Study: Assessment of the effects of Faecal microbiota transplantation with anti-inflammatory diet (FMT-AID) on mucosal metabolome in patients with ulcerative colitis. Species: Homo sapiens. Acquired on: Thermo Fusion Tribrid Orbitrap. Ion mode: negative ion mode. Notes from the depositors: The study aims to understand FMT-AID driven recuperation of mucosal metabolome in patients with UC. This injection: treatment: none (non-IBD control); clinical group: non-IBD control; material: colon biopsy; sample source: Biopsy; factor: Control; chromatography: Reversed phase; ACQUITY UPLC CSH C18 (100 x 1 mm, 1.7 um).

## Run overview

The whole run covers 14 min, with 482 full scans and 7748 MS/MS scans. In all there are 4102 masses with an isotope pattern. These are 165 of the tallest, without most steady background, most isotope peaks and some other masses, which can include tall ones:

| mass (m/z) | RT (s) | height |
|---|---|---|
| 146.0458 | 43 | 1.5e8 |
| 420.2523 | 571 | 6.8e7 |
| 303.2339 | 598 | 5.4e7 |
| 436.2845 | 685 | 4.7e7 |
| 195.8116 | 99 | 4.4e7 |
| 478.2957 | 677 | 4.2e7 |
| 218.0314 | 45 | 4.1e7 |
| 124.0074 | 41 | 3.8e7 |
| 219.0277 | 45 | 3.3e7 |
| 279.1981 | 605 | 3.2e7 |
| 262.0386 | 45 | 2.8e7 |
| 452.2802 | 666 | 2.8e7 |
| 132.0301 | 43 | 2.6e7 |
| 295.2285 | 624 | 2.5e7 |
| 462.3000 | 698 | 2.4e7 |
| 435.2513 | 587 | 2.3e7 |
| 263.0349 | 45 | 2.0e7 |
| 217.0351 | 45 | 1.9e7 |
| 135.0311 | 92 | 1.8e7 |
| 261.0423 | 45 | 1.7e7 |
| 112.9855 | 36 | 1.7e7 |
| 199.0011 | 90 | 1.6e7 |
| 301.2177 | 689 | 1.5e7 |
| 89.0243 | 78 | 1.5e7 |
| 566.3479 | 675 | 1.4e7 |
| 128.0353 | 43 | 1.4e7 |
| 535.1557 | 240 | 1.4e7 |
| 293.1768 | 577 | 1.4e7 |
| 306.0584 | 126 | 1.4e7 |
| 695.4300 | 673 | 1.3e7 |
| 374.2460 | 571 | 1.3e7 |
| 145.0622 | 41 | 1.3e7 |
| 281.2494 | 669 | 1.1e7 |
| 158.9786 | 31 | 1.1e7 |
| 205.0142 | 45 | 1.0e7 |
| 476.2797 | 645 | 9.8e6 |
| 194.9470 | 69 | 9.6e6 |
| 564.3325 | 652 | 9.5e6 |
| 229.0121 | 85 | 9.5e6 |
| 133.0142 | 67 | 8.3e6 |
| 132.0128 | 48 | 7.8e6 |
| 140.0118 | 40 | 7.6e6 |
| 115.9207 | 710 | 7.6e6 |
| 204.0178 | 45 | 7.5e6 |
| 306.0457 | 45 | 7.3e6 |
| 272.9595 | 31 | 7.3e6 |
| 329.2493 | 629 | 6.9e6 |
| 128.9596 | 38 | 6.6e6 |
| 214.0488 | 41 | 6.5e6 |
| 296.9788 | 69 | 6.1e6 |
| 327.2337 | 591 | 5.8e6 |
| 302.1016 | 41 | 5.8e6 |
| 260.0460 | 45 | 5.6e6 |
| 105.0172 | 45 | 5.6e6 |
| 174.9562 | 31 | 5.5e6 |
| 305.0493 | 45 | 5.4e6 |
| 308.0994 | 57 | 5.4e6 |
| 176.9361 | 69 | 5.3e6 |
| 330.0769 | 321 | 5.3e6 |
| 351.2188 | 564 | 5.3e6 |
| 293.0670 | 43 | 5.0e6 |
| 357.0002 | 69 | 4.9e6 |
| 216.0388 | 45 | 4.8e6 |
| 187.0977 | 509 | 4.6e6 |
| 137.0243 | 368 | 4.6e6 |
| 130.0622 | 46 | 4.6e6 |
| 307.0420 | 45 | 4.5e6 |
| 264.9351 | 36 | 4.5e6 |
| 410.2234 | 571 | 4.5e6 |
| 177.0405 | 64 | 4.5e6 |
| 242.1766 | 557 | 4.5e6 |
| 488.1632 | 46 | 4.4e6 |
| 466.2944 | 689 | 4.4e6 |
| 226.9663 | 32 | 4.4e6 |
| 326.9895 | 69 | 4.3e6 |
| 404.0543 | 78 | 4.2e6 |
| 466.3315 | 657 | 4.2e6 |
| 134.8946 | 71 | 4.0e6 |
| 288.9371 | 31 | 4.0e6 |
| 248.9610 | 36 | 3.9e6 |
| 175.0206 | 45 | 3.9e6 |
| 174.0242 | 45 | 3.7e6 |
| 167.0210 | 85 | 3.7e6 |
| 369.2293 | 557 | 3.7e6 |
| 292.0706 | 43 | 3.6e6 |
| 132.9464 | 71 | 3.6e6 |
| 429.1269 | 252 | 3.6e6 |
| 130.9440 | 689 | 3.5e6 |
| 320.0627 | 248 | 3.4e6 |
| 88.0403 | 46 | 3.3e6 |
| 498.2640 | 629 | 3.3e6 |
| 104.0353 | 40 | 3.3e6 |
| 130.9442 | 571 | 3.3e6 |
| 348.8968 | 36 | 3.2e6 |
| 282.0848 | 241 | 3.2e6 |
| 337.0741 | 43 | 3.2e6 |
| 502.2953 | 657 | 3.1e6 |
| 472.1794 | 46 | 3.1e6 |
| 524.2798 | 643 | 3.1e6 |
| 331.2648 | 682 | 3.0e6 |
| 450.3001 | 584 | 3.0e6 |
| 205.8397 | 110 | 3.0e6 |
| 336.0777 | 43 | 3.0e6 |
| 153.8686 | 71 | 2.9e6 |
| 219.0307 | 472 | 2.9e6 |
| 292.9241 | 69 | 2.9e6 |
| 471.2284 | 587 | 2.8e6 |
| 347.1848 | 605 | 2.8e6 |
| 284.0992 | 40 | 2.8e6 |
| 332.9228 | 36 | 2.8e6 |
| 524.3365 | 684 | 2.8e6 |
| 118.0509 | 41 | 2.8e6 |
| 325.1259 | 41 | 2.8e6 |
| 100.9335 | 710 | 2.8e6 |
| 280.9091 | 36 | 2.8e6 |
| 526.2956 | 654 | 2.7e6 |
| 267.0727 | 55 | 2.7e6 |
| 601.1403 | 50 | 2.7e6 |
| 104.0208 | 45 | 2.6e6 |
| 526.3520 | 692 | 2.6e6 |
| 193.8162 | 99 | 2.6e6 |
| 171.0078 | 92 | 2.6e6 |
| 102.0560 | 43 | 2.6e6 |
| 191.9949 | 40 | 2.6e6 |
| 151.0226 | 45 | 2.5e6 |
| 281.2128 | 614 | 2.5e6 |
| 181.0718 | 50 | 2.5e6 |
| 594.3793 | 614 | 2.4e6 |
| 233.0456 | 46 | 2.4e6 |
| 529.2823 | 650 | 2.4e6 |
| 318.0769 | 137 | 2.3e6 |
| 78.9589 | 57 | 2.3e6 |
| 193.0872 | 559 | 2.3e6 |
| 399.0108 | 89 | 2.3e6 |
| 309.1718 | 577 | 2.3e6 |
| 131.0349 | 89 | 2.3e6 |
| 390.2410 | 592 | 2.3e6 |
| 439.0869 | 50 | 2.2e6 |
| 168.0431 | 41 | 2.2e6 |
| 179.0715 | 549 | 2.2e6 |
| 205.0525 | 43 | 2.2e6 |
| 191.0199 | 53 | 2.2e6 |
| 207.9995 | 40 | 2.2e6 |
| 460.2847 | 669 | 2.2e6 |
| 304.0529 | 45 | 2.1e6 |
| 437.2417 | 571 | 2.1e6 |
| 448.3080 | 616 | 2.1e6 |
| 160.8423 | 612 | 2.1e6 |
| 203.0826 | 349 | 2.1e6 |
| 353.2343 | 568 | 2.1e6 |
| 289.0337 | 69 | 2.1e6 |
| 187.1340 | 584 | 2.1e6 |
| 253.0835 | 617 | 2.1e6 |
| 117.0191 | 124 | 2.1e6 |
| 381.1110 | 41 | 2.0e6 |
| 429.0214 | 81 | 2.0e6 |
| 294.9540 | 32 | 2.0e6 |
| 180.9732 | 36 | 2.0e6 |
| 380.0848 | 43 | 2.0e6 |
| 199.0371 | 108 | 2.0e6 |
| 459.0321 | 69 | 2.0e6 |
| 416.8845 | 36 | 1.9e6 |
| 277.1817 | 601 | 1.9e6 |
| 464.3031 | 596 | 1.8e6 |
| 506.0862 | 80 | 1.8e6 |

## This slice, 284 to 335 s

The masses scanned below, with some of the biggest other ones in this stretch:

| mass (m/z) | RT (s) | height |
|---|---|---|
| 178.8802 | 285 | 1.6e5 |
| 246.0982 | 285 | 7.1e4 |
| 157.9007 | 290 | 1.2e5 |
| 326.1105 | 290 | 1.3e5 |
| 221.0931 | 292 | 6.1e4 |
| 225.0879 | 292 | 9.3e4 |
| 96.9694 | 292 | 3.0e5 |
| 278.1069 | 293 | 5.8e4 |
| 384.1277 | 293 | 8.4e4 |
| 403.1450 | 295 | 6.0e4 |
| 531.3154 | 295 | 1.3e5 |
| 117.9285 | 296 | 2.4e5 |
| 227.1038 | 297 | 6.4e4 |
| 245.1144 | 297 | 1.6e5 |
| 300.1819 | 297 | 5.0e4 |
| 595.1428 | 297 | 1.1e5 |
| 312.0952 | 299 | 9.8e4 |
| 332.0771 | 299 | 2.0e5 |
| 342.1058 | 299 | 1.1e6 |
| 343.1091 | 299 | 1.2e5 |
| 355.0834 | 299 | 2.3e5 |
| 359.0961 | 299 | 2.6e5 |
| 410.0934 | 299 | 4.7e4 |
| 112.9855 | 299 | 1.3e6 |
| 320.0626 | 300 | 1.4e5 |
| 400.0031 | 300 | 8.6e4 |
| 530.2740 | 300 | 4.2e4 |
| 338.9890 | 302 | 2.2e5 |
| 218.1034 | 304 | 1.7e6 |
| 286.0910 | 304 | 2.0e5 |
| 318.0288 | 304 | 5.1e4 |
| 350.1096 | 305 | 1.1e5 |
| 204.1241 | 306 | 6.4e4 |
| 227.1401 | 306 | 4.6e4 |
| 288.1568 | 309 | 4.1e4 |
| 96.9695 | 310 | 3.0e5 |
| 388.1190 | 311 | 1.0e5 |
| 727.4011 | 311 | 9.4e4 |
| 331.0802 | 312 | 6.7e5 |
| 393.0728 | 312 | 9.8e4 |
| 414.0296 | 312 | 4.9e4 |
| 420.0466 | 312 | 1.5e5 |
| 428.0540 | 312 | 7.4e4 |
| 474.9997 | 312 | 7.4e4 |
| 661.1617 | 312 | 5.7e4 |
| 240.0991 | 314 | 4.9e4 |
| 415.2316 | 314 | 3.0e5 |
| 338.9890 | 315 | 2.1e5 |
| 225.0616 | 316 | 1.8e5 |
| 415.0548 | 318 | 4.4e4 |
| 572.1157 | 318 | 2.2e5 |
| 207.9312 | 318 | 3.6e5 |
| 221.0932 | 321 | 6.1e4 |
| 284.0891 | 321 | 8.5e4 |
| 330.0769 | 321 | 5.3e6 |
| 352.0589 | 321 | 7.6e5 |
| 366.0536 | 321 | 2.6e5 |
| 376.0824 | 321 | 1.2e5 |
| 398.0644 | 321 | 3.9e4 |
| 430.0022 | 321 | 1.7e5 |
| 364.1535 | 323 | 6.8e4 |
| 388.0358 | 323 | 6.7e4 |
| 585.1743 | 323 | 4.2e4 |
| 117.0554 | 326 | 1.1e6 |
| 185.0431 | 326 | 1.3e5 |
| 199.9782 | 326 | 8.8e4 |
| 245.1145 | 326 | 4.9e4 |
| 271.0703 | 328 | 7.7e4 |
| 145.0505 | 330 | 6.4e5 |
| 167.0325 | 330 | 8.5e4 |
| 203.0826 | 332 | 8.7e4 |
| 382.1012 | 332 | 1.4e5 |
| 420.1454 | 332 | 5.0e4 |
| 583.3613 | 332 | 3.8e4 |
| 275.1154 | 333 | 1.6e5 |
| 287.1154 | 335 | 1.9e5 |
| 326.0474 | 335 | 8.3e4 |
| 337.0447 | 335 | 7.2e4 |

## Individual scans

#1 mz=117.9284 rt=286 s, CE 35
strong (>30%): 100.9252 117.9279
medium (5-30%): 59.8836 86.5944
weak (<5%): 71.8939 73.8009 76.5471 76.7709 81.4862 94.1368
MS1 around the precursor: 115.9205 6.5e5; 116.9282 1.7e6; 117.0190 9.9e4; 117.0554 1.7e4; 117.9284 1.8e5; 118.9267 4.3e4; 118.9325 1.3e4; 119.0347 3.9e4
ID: Likely inorganic or metal-containing ion. A better scan would help confirm this. Confidence 0.78.

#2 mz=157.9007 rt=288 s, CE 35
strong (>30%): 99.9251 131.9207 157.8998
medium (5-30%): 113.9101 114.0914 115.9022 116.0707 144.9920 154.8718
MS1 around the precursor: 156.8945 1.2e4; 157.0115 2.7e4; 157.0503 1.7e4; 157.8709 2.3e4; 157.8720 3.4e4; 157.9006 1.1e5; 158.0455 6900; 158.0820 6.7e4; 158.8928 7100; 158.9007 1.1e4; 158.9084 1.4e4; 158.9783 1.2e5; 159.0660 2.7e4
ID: Likely inorganic or metal-containing ion. Confidence 0.80. The spectrum may be mixed.

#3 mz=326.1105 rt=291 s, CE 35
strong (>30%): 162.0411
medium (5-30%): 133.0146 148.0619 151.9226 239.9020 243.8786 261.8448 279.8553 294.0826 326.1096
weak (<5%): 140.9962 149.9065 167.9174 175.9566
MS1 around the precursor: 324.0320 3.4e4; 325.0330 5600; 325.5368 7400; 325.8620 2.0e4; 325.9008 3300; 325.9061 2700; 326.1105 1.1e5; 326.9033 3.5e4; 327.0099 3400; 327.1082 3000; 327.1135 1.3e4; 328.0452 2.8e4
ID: Formula: undetermined. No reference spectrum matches.

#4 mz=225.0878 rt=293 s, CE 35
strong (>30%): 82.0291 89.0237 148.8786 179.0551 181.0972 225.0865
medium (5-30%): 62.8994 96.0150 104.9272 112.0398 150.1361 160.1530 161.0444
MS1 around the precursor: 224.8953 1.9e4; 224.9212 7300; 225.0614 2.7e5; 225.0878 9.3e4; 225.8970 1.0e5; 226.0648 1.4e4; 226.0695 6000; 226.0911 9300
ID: C10H13N2O4-; most likely C10H14N2O4 as [M-H]-. No structure assigned. Confidence 0.71. The spectrum may be mixed.
Ranked candidates for C10H14N2O4 [M-H]-: 2-[(5-aminofuran-2-carbonyl)amino]-3-methylbutanoic acid, CC(C)C(NC(=O)c1ccc(N)o1)C(=O)O 0.06; O=C(O)C1CCC(=O)N1C(=O)C1CCCN1 0.03; PyroGlu-Pro, O=C1CCC(C(=O)N2CCCC2C(=O)O)N1 0.03; other 0.88
Peak formulas, by exact mass: m/z 225.0865 C10H13N2O4- precursor; m/z 181.0972 C9H13N2O2- loss of CO2; m/z 112.0398 C5H6NO2-; m/z 89.0237 C3H5O3-; m/z 82.0291 C4H4NO-

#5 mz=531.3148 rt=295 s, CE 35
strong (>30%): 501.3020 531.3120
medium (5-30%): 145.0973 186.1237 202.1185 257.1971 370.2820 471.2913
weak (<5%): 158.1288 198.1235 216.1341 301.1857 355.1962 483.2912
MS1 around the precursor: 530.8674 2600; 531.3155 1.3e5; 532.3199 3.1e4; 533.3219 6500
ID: Composition C23H43N6O8-; not identified further. Confidence 0.99. Likely class: Polypeptides.
Peak formulas, by exact mass: m/z 531.3120 C23H43N6O8- precursor; m/z 501.3020 C22H41N6O7- loss of CH2O; m/z 483.2912 C22H39N6O6- loss of CH4O2; m/z 471.2913 C21H39N6O6- loss of C2H4O2; m/z 355.1962 C16H27N4O5-; m/z 301.1857 C13H25N4O4-; m/z 257.1971 C12H25N4O2-; m/z 216.1341 C9H18N3O3-; m/z 202.1185 C8H16N3O3-; m/z 198.1235 C9H16N3O2-; m/z 186.1237 C8H16N3O2-; m/z 158.1288 C7H16N3O-; m/z 145.0973 C6H13N2O2-

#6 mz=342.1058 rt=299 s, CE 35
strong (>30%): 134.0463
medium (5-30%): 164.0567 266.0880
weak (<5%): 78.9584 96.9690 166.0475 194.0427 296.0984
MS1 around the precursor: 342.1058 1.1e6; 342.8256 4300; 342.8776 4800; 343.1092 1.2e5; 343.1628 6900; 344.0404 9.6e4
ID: Best ion formula, uncertain: C12H16N5O7-. Confidence 0.79.
Peak formulas, by exact mass: m/z 266.0880 C10H12N5O4- loss of C2H4O3; m/z 164.0567 C6H6N5O-; m/z 134.0463 C5H4N5-

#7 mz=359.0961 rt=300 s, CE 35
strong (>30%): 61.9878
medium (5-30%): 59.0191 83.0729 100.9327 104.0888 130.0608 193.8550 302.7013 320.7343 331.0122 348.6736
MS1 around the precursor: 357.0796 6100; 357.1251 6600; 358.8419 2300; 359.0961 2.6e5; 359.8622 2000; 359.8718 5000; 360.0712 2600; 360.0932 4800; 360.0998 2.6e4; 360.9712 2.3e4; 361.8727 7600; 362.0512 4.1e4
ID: Appears at about the same time as scan 6, and together they fit one molecule, C11H15N5O5, as [M+HCOO]- there and [M+NO3]- here. Without that clue: Formula: undetermined. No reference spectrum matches.

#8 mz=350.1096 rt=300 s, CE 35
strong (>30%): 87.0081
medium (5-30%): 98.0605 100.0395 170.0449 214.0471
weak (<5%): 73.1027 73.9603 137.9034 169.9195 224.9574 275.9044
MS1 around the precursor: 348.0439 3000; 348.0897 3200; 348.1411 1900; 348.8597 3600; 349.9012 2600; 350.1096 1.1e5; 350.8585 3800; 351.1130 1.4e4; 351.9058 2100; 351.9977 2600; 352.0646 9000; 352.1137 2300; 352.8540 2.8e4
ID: C13H20NO10-; most likely C13H21NO10 as [M-H]-. No structure assigned. Confidence 0.92.
Ranked candidates for C13H21NO10 [M-H]-: N-Acetyl-9-O-acetylneuraminic acid, CC(=O)NC1C(O)CC(O)(C(=O)O)OC1C(O)C(O)COC(C)=O 0.49; 7-O-Acetyl-N-acetylneuraminic acid, CC(=O)NC1C(O)CC(O)(C(=O)O)OC1C(OC(C)=O)C(O)CO 0.11; CC(=O)NC1C(OC(C)=O)CC(O)(C(=O)O)OC1C(O)C(O)CO 0.06; CC(=O)NC1C(O)CC(O)(C(=O)O)OC1C(O)C(CO)OC(C)=O 0.04; other 0.30
Peak formulas, by exact mass: m/z 214.0471 C9H10O6-•; m/z 170.0449 C7H8NO4-; m/z 100.0395 C4H6NO2-; m/z 98.0605 C5H8NO-; m/z 87.0081 C3H3O3-

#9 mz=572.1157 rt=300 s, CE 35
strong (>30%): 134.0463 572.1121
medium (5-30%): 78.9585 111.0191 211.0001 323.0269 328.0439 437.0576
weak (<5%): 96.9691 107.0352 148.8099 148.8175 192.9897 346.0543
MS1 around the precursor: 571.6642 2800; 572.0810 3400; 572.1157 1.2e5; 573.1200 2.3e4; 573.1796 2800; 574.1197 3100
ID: C19H23N7O12P-; most likely C19H24N7O12P as [M-H]-. No structure assigned. Confidence 0.99.
Ranked candidates for C19H24N7O12P [M-H]-: Nc1ncnc2c1ncn2C1OC(CO)C(OP(=O)(O)OCC2OC(n3ccc(=O)[nH]c3=O)C(O)C2O)C1O 0.48; Uridylyladenosine, Nc1ncnc2c1ncn2C1OC(COP(=O)(O)OC2C(CO)OC(n3ccc(=O)[nH]c3=O)C2O)C(O)C1O 0.15; Nc1ncnc2c1ncn2C1OC(CO)C(O)C1OP(=O)(O)OCC1OC(n2ccc(=O)[nH]c2=O)C(O)C1O 0.07; Nc1ncnc2c1ncn2C1OC(COP(=O)(O)OC2C(O)C(CO)OC2n2ccc(O)nc2=O)C(O)C1O 0.05; other 0.25
Peak formulas, by exact mass: m/z 572.1121 C19H23N7O12P- precursor; m/z 211.0001 C5H8O7P-; m/z 192.9897 C5H6O6P-; m/z 134.0463 C5H4N5-; m/z 111.0191 C4H3N2O2-; m/z 96.9691 H2O4P-; m/z 78.9585 O3P-

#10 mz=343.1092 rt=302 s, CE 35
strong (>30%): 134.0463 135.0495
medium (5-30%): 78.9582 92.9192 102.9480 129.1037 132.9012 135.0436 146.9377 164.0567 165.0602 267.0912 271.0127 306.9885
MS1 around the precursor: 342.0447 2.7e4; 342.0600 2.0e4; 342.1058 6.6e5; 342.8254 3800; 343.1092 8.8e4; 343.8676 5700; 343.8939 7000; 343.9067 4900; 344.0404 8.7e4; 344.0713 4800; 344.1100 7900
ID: Best ion formula, uncertain: C12H16N5O7-. What was isolated is the M+1 isotope of that ion. Confidence 0.77.

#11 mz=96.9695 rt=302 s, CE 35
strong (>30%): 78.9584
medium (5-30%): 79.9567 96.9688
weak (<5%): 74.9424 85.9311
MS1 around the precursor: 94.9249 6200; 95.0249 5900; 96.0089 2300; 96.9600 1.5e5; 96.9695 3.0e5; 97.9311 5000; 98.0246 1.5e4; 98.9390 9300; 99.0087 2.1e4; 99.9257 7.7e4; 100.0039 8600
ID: Composition H2O4P-; not identified further. Possibly formed in the source. Confidence 0.93.
Peak formulas, by exact mass: m/z 96.9688 H2O4P- precursor; m/z 78.9584 O3P- loss of H2O

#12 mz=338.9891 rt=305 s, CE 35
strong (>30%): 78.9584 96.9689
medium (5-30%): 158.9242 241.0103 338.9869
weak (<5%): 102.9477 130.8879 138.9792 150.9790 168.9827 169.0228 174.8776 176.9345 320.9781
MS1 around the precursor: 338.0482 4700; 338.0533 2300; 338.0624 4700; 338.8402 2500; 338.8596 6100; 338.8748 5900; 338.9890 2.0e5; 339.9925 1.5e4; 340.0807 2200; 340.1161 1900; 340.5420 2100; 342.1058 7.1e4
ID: C6H13O12P2-; most likely C6H14O12P2 as [M-H]-. No structure assigned. Confidence 0.99.
Peak formulas, by exact mass: m/z 338.9869 C6H13O12P2- precursor; m/z 241.0103 C6H10O8P- loss of H3PO4; m/z 96.9689 H2O4P-; m/z 78.9584 O3P-

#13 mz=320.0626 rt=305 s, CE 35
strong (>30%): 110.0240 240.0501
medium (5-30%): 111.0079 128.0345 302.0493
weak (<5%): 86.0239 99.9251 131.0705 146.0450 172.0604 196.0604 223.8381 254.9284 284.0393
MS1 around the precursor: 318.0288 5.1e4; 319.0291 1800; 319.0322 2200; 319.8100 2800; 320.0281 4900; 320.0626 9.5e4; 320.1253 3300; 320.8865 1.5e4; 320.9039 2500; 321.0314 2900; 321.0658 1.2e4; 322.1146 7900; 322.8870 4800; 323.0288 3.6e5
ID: C11H14NO10-; most likely C11H15NO10 as [M-H]-. No structure assigned. Confidence 1.00.
Ranked candidates for C11H15NO10 [M-H]-: O=C(O)CCC(NC(=O)CC(O)(CC(=O)O)C(=O)O)C(=O)O 0.47; O=C(O)CCC(NC(=O)C(O)(CC(=O)O)CC(=O)O)C(=O)O 0.30; other 0.23
Peak formulas, by exact mass: m/z 302.0493 C11H12NO9- loss of H2O; m/z 240.0501 C10H10NO6- loss of CH4O4; m/z 196.0604 C9H10NO4-; m/z 131.0705 C6H11O3-; m/z 128.0345 C5H6NO3-; m/z 111.0079 C5H3O3-; m/z 110.0240 C5H4NO2-

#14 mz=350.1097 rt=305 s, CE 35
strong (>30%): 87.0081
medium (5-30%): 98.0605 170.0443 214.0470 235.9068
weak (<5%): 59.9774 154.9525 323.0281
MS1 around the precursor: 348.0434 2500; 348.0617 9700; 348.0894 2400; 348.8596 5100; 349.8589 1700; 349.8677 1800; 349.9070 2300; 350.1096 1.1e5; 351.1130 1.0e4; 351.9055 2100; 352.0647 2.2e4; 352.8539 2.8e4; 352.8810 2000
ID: C13H20NO10-; most likely C13H21NO10 as [M-H]-. No structure assigned. Confidence 0.92.
Ranked candidates for C13H21NO10 [M-H]-: N-Acetyl-9-O-acetylneuraminic acid, CC(=O)NC1C(O)CC(O)(C(=O)O)OC1C(O)C(O)COC(C)=O 0.49; 7-O-Acetyl-N-acetylneuraminic acid, CC(=O)NC1C(O)CC(O)(C(=O)O)OC1C(OC(C)=O)C(O)CO 0.11; CC(=O)NC1C(OC(C)=O)CC(O)(C(=O)O)OC1C(O)C(O)CO 0.06; CC(=O)NC1C(O)CC(O)(C(=O)O)OC1C(O)C(CO)OC(C)=O 0.04; other 0.30
Peak formulas, by exact mass: m/z 170.0443 C7H8NO4-; m/z 98.0605 C5H8NO-; m/z 87.0081 C3H3O3-

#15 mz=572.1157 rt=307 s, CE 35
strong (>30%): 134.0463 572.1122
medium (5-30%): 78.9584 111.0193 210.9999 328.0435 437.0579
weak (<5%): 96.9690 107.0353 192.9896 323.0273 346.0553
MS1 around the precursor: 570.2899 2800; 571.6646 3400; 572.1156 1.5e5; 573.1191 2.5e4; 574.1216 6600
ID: C19H23N7O12P-; most likely C19H24N7O12P as [M-H]-. No structure assigned. Confidence 0.99.
Ranked candidates for C19H24N7O12P [M-H]-: Nc1ncnc2c1ncn2C1OC(CO)C(OP(=O)(O)OCC2OC(n3ccc(=O)[nH]c3=O)C(O)C2O)C1O 0.48; Uridylyladenosine, Nc1ncnc2c1ncn2C1OC(COP(=O)(O)OC2C(CO)OC(n3ccc(=O)[nH]c3=O)C2O)C(O)C1O 0.15; Nc1ncnc2c1ncn2C1OC(CO)C(O)C1OP(=O)(O)OCC1OC(n2ccc(=O)[nH]c2=O)C(O)C1O 0.07; Nc1ncnc2c1ncn2C1OC(COP(=O)(O)OC2C(O)C(CO)OC2n2ccc(O)nc2=O)C(O)C1O 0.05; other 0.25
Peak formulas, by exact mass: m/z 572.1122 C19H23N7O12P- precursor; m/z 210.9999 C5H8O7P-; m/z 192.9896 C5H6O6P-; m/z 134.0463 C5H4N5-; m/z 111.0193 C4H3N2O2-; m/z 96.9690 H2O4P-; m/z 78.9584 O3P-

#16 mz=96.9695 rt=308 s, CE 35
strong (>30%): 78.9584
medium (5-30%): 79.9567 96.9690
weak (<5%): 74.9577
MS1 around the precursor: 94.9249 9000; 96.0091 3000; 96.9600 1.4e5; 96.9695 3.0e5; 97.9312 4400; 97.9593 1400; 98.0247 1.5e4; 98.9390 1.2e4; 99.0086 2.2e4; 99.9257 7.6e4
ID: Composition H2O4P-; not identified further. Possibly formed in the source. Confidence 0.96.
Peak formulas, by exact mass: m/z 96.9690 H2O4P- precursor; m/z 78.9584 O3P- loss of H2O

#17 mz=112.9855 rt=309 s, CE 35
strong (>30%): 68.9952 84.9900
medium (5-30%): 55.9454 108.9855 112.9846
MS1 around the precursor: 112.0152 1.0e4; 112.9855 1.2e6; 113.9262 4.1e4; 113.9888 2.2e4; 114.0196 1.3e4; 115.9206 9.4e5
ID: C2F3O2-; most likely C2HF3O2 as [M-H]-. No structure assigned. Confidence 0.92.
Ranked candidates for C2HF3O2 [M-H]-: Trifluoroacetic acid, O=C(O)C(F)(F)F 0.44; 2,2-difluoro-2-hydroxyacetyl fluoride, O=C(F)C(O)(F)F 0.19; other 0.37
Peak formulas, by exact mass: m/z 112.9846 C2F3O2- precursor; m/z 84.9900 CF3O- loss of CO; m/z 68.9952 CF3- loss of CO2

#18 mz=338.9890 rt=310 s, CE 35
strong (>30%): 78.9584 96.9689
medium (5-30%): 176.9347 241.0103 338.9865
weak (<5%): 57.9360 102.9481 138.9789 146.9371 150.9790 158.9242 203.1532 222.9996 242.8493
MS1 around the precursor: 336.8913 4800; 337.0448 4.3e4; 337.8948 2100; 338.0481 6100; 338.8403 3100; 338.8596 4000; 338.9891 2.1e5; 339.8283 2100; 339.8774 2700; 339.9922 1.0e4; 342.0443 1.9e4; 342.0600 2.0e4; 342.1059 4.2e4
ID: C6H13O12P2-; most likely C6H14O12P2 as [M-H]-. No structure assigned. Confidence 0.99.
Peak formulas, by exact mass: m/z 338.9865 C6H13O12P2- precursor; m/z 241.0103 C6H10O8P- loss of H3PO4; m/z 150.9790 C3H4O5P-; m/z 138.9789 C2H4O5P-; m/z 96.9689 H2O4P-; m/z 78.9584 O3P-

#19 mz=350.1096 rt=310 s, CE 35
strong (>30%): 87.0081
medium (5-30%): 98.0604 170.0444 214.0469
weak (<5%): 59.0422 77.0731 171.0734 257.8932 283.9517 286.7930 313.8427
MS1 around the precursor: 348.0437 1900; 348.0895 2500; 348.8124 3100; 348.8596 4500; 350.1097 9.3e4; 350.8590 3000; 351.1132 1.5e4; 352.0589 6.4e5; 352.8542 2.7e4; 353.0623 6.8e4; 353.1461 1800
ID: C13H20NO10-; most likely C13H21NO10 as [M-H]-. No structure assigned. Confidence 0.93.
Ranked candidates for C13H21NO10 [M-H]-: N-Acetyl-9-O-acetylneuraminic acid, CC(=O)NC1C(O)CC(O)(C(=O)O)OC1C(O)C(O)COC(C)=O 0.49; 7-O-Acetyl-N-acetylneuraminic acid, CC(=O)NC1C(O)CC(O)(C(=O)O)OC1C(OC(C)=O)C(O)CO 0.11; CC(=O)NC1C(OC(C)=O)CC(O)(C(=O)O)OC1C(O)C(O)CO 0.06; CC(=O)NC1C(O)CC(O)(C(=O)O)OC1C(O)C(CO)OC(C)=O 0.04; other 0.30
Peak formulas, by exact mass: m/z 170.0444 C7H8NO4-; m/z 98.0604 C5H8NO-; m/z 87.0081 C3H3O3-

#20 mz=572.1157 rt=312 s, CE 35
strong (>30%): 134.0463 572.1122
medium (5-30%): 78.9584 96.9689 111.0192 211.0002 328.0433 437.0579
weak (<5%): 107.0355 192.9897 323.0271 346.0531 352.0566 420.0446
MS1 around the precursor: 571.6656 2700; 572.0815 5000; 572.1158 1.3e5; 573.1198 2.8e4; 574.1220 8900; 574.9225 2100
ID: C19H23N7O12P-; most likely C19H24N7O12P as [M-H]-. No structure assigned. Confidence 0.99.
Ranked candidates for C19H24N7O12P [M-H]-: Nc1ncnc2c1ncn2C1OC(CO)C(OP(=O)(O)OCC2OC(n3ccc(=O)[nH]c3=O)C(O)C2O)C1O 0.48; Uridylyladenosine, Nc1ncnc2c1ncn2C1OC(COP(=O)(O)OC2C(CO)OC(n3ccc(=O)[nH]c3=O)C2O)C(O)C1O 0.15; Nc1ncnc2c1ncn2C1OC(CO)C(O)C1OP(=O)(O)OCC1OC(n2ccc(=O)[nH]c2=O)C(O)C1O 0.07; Nc1ncnc2c1ncn2C1OC(COP(=O)(O)OC2C(O)C(CO)OC2n2ccc(O)nc2=O)C(O)C1O 0.05; other 0.25
Peak formulas, by exact mass: m/z 572.1122 C19H23N7O12P- precursor; m/z 211.0002 C5H8O7P-; m/z 192.9897 C5H6O6P-; m/z 134.0463 C5H4N5-; m/z 111.0192 C4H3N2O2-; m/z 96.9689 H2O4P-; m/z 78.9584 O3P-

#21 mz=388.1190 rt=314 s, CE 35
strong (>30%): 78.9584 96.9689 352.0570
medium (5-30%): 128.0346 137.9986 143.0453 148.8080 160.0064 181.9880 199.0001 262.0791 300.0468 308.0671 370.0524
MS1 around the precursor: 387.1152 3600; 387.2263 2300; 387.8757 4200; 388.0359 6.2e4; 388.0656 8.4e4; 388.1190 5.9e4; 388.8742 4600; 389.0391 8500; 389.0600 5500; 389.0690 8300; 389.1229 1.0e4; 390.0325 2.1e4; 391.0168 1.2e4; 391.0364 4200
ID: Formula: undetermined. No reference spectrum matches. The spectrum may be mixed.

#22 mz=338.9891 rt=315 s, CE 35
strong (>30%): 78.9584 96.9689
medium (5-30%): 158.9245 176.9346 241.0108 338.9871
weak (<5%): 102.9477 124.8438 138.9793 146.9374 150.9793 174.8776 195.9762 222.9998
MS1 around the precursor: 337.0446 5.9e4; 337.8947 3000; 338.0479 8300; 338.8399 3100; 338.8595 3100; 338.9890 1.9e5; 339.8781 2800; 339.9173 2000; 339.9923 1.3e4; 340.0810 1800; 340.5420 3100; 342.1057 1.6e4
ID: C6H13O12P2-; most likely C6H14O12P2 as [M-H]-. No structure assigned. Confidence 0.99.
Peak formulas, by exact mass: m/z 338.9871 C6H13O12P2- precursor; m/z 241.0108 C6H10O8P- loss of H3PO4; m/z 96.9689 H2O4P-; m/z 78.9584 O3P-

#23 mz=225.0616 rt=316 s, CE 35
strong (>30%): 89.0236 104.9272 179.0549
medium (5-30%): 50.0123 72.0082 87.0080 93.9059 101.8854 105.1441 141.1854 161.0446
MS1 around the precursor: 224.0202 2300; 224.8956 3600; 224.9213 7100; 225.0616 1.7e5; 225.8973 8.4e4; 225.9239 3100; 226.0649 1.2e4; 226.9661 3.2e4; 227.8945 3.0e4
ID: Composition C7H13O8-; not identified further. Confidence 1.00.
Peak formulas, by exact mass: m/z 179.0549 C6H11O6- loss of CH2O2; m/z 161.0446 C6H9O5- loss of CH2O2 + H2O; m/z 89.0236 C3H5O3-; m/z 87.0080 C3H3O3-

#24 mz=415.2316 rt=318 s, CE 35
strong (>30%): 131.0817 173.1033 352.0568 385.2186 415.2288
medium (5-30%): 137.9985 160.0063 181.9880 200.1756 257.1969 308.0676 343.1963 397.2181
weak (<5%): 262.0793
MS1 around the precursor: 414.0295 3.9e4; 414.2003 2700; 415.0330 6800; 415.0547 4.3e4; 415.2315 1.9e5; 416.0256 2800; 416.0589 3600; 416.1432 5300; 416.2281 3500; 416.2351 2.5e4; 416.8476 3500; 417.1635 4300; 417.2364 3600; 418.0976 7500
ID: C17H31N6O6-; most likely C17H32N6O6 as [M-H]-. No structure assigned. Confidence 0.96.
Peak formulas, by exact mass: m/z 415.2288 C17H31N6O6- precursor; m/z 397.2181 C17H29N6O5- loss of H2O; m/z 385.2186 C16H29N6O5- loss of CH2O; m/z 343.1963 C15H27N4O5- loss of C2H4N2O; m/z 257.1969 C12H25N4O2-; m/z 200.1756 C10H22N3O-; m/z 173.1033 C6H13N4O2-; m/z 131.0817 C5H11N2O2-

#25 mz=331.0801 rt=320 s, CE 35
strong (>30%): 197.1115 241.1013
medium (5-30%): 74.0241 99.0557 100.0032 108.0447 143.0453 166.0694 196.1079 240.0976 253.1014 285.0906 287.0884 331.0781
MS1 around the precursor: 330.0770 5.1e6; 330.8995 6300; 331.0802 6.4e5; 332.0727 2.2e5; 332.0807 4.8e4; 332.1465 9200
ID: Composition C12H16N3O6S-; not identified further. What was isolated is the M+1 isotope of that ion.

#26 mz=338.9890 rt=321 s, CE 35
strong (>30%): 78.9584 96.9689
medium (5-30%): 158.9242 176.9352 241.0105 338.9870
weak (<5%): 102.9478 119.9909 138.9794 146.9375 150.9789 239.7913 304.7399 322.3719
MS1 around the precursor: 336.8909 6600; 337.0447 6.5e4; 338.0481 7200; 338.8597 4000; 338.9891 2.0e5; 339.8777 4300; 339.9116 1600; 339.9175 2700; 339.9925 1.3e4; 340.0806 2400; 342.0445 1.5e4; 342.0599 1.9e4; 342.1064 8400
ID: C6H13O12P2-; most likely C6H14O12P2 as [M-H]-. No structure assigned. Confidence 0.99.
Peak formulas, by exact mass: m/z 338.9870 C6H13O12P2- precursor; m/z 241.0105 C6H10O8P- loss of H3PO4; m/z 96.9689 H2O4P-; m/z 78.9584 O3P-

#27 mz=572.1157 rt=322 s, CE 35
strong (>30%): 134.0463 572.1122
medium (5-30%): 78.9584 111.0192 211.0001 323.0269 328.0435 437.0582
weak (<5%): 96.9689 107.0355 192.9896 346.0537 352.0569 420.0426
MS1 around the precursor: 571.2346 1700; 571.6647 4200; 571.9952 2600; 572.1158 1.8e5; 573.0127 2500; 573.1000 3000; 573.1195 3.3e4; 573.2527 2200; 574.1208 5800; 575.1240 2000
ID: C19H23N7O12P-; most likely C19H24N7O12P as [M-H]-. No structure assigned. Confidence 0.99.
Ranked candidates for C19H24N7O12P [M-H]-: Nc1ncnc2c1ncn2C1OC(CO)C(OP(=O)(O)OCC2OC(n3ccc(=O)[nH]c3=O)C(O)C2O)C1O 0.48; Uridylyladenosine, Nc1ncnc2c1ncn2C1OC(COP(=O)(O)OC2C(CO)OC(n3ccc(=O)[nH]c3=O)C2O)C(O)C1O 0.15; Nc1ncnc2c1ncn2C1OC(CO)C(O)C1OP(=O)(O)OCC1OC(n2ccc(=O)[nH]c2=O)C(O)C1O 0.07; Nc1ncnc2c1ncn2C1OC(COP(=O)(O)OC2C(O)C(CO)OC2n2ccc(O)nc2=O)C(O)C1O 0.05; other 0.25
Peak formulas, by exact mass: m/z 572.1122 C19H23N7O12P- precursor; m/z 211.0001 C5H8O7P-; m/z 192.9896 C5H6O6P-; m/z 134.0463 C5H4N5-; m/z 111.0192 C4H3N2O2-; m/z 78.9584 O3P-

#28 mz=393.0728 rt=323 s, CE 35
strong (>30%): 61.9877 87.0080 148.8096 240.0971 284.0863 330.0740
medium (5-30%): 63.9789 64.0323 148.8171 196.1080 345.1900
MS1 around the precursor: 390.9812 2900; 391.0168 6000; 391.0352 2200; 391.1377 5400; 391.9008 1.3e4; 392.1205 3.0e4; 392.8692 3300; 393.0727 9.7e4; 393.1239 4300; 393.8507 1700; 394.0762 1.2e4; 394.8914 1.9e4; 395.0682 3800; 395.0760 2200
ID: Candidate ion formulas, none certain: C12H17N4O9S- 0.61. Under C12H17N4O9S-: assigned ions: 284.0863 C11H14N3O6-, 240.0971 C10H14N3O4-, 196.1080 C9H14N3O2-, 87.0080 C3H3O3-. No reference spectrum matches.

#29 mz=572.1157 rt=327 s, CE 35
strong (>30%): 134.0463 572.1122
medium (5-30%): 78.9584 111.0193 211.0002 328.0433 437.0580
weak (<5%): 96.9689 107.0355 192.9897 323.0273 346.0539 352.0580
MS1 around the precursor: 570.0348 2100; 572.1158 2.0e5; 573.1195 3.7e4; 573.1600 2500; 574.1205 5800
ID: C19H23N7O12P-; most likely C19H24N7O12P as [M-H]-. No structure assigned. Confidence 0.99.
Ranked candidates for C19H24N7O12P [M-H]-: Nc1ncnc2c1ncn2C1OC(CO)C(OP(=O)(O)OCC2OC(n3ccc(=O)[nH]c3=O)C(O)C2O)C1O 0.48; Uridylyladenosine, Nc1ncnc2c1ncn2C1OC(COP(=O)(O)OC2C(CO)OC(n3ccc(=O)[nH]c3=O)C2O)C(O)C1O 0.15; Nc1ncnc2c1ncn2C1OC(CO)C(O)C1OP(=O)(O)OCC1OC(n2ccc(=O)[nH]c2=O)C(O)C1O 0.07; Nc1ncnc2c1ncn2C1OC(COP(=O)(O)OC2C(O)C(CO)OC2n2ccc(O)nc2=O)C(O)C1O 0.05; other 0.25
Peak formulas, by exact mass: m/z 572.1122 C19H23N7O12P- precursor; m/z 211.0002 C5H8O7P-; m/z 134.0463 C5H4N5-; m/z 111.0193 C4H3N2O2-; m/z 96.9689 H2O4P-; m/z 78.9584 O3P-

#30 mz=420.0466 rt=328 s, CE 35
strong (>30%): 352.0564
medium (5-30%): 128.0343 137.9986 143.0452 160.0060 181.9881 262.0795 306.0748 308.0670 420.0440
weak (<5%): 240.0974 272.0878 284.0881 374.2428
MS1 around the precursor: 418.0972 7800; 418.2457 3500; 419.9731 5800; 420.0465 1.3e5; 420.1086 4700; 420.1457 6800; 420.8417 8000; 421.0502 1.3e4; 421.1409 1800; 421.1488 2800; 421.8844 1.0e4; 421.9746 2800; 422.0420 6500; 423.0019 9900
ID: Formula: undetermined. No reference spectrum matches.

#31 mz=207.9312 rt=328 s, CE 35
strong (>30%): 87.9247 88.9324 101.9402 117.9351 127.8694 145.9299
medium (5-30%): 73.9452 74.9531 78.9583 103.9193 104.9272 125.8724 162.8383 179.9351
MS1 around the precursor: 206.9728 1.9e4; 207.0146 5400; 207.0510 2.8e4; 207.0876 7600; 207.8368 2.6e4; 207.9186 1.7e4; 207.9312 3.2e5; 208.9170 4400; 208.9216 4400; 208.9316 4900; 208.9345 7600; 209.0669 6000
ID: Likely inorganic or metal-containing ion. Confidence 0.80.

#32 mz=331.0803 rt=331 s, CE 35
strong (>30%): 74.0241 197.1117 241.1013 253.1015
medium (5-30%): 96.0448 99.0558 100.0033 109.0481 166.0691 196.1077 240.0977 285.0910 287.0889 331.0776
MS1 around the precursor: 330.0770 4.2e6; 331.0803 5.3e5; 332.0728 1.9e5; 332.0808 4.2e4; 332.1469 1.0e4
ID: C12H16N3O6S-; most likely C12H17N3O6S as [M-H]-. No structure assigned. Confidence 0.92. Likely class: Carboxylic acids and derivatives. What was isolated is the M+1 isotope of that ion.

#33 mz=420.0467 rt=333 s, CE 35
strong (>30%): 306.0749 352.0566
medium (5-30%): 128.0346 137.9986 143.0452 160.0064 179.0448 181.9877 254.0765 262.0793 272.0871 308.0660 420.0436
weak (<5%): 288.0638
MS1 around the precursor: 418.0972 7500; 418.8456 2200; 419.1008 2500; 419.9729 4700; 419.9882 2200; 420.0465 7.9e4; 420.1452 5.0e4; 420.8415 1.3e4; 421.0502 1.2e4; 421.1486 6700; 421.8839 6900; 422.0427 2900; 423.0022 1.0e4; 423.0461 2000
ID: Formula: undetermined. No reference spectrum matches.

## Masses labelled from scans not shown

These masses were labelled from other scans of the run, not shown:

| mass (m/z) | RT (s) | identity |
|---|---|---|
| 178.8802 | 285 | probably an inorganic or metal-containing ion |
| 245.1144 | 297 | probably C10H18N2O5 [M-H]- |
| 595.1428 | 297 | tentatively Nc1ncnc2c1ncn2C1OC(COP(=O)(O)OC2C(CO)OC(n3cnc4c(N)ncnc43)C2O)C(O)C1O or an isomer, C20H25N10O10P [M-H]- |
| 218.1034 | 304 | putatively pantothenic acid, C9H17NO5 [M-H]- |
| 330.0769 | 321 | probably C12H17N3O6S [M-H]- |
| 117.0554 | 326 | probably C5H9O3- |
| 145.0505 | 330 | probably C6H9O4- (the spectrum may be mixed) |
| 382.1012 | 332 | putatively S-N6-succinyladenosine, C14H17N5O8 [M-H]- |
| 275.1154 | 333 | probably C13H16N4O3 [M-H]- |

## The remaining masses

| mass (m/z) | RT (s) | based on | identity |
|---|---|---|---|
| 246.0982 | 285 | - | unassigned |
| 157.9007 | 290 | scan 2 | probably an inorganic or metal-containing ion |
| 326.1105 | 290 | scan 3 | unassigned |
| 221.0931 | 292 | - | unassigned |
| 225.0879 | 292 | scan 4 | probably C10H14N2O4 [M-H]- (the spectrum may be mixed) |
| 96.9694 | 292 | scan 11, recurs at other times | probably H2O4P- (perhaps background, or a peak's tail) |
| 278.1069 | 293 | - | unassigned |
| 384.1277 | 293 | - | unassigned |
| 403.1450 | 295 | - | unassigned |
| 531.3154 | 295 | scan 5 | C23H43N6O8- |
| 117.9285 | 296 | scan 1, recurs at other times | probably an inorganic or metal-containing ion (perhaps background, or a peak's tail) |
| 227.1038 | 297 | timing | probably [M-H-H2O]- of the molecule that gives 245.1144 (C10H18N2O5) |
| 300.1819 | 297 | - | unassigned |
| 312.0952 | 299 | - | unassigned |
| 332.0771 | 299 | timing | probably [M+Cl]- of the molecule that gives 342.1058 (tentatively C11H15N5O5) |
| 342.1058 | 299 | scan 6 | tentatively C12H16N5O7-, which with 332.0771, 359.0961 and 410.0934 fits [M+HCOO]- of C11H15N5O5 |
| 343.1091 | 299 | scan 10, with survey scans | probably an isotope peak of 342.1058 |
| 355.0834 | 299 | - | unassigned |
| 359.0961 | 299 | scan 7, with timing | probably [M+NO3]- of the molecule that gives 342.1058 (tentatively C11H15N5O5) |
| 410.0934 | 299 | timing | probably [M+HCOO+HCOONa]- of the molecule that gives 342.1058 (tentatively C11H15N5O5) |
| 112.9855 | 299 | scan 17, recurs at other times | probably C2HF3O2 [M-H]- (perhaps background, or a peak's tail) |
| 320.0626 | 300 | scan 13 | probably C11H15NO10 [M-H]- |
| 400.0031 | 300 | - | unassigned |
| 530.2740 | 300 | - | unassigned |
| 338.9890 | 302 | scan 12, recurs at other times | probably C6H14O12P2 [M-H]- (perhaps background, or a peak's tail) |
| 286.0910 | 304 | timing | probably [M-H+HCOONa]- of the molecule that gives 218.1034 (putatively pantothenic acid) |
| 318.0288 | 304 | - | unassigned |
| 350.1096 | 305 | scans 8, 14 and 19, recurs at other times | probably C13H21NO10 [M-H]- (perhaps background, or a peak's tail) |
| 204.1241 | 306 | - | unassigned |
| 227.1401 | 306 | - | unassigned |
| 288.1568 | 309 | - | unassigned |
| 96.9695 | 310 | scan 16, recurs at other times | probably H2O4P- (perhaps background, or a peak's tail) |
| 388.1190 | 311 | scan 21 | unassigned |
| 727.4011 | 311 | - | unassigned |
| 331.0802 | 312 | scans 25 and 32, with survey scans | probably an isotope peak of 330.0769 |
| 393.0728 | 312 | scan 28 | unassigned |
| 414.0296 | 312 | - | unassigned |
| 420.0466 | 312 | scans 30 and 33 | unassigned |
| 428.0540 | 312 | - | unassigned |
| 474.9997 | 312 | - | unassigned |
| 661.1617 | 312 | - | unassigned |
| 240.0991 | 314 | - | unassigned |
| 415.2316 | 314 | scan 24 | probably C17H32N6O6 [M-H]- |
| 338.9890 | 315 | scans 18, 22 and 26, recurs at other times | probably C6H14O12P2 [M-H]- (perhaps background, or a peak's tail) |
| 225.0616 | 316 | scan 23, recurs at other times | C7H13O8- (perhaps background, or a peak's tail) |
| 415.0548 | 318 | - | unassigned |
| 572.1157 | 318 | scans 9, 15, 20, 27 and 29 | probably C19H24N7O12P [M-H]- |
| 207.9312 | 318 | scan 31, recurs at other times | probably an inorganic or metal-containing ion (perhaps background, or a peak's tail) |
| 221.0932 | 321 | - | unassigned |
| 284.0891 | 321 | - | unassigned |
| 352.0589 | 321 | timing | probably [M+Na-2H]- of the molecule that gives 330.0769 (C12H17N3O6S) |
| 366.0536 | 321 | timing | probably [M+Cl]- of the molecule that gives 330.0769 (C12H17N3O6S) |
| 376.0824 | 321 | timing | probably [M+HCOO]- of the molecule that gives 330.0769 (C12H17N3O6S) |
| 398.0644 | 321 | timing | probably [M-H+HCOONa]- of the molecule that gives 330.0769 (C12H17N3O6S) |
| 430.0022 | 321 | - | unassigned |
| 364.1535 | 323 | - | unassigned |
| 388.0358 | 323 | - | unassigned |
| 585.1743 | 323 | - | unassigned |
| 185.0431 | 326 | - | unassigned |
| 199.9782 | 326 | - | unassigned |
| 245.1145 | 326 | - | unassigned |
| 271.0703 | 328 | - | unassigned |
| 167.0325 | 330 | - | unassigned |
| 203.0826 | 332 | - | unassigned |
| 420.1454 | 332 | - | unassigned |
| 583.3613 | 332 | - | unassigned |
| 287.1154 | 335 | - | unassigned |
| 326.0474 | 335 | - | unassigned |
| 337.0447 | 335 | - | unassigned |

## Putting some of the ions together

- At 297 s, 2 masses probably come from one molecule, C10H18N2O5: 245.1144 [M-H]- and 227.1038 [M-H-H2O]-.
- At 299 s, 4 masses probably come from one molecule, C11H15N5O5: 342.1058 [M+HCOO]-, 332.0771 [M+Cl]-, 359.0961 [M+NO3]- and 410.0934 [M+HCOO+HCOONa]-.
- At 304 s, 2 masses probably come from one molecule, putatively pantothenic acid (C9H17NO5): 218.1034 [M-H]- and 286.0910 [M-H+HCOONa]-.
- At 321 s, 5 masses probably come from one molecule, C12H17N3O6S: 330.0769 [M-H]-, 376.0824 [M+HCOO]-, 366.0536 [M+Cl]-, 352.0589 [M+Na-2H]- and 398.0644 [M-H+HCOONa]-.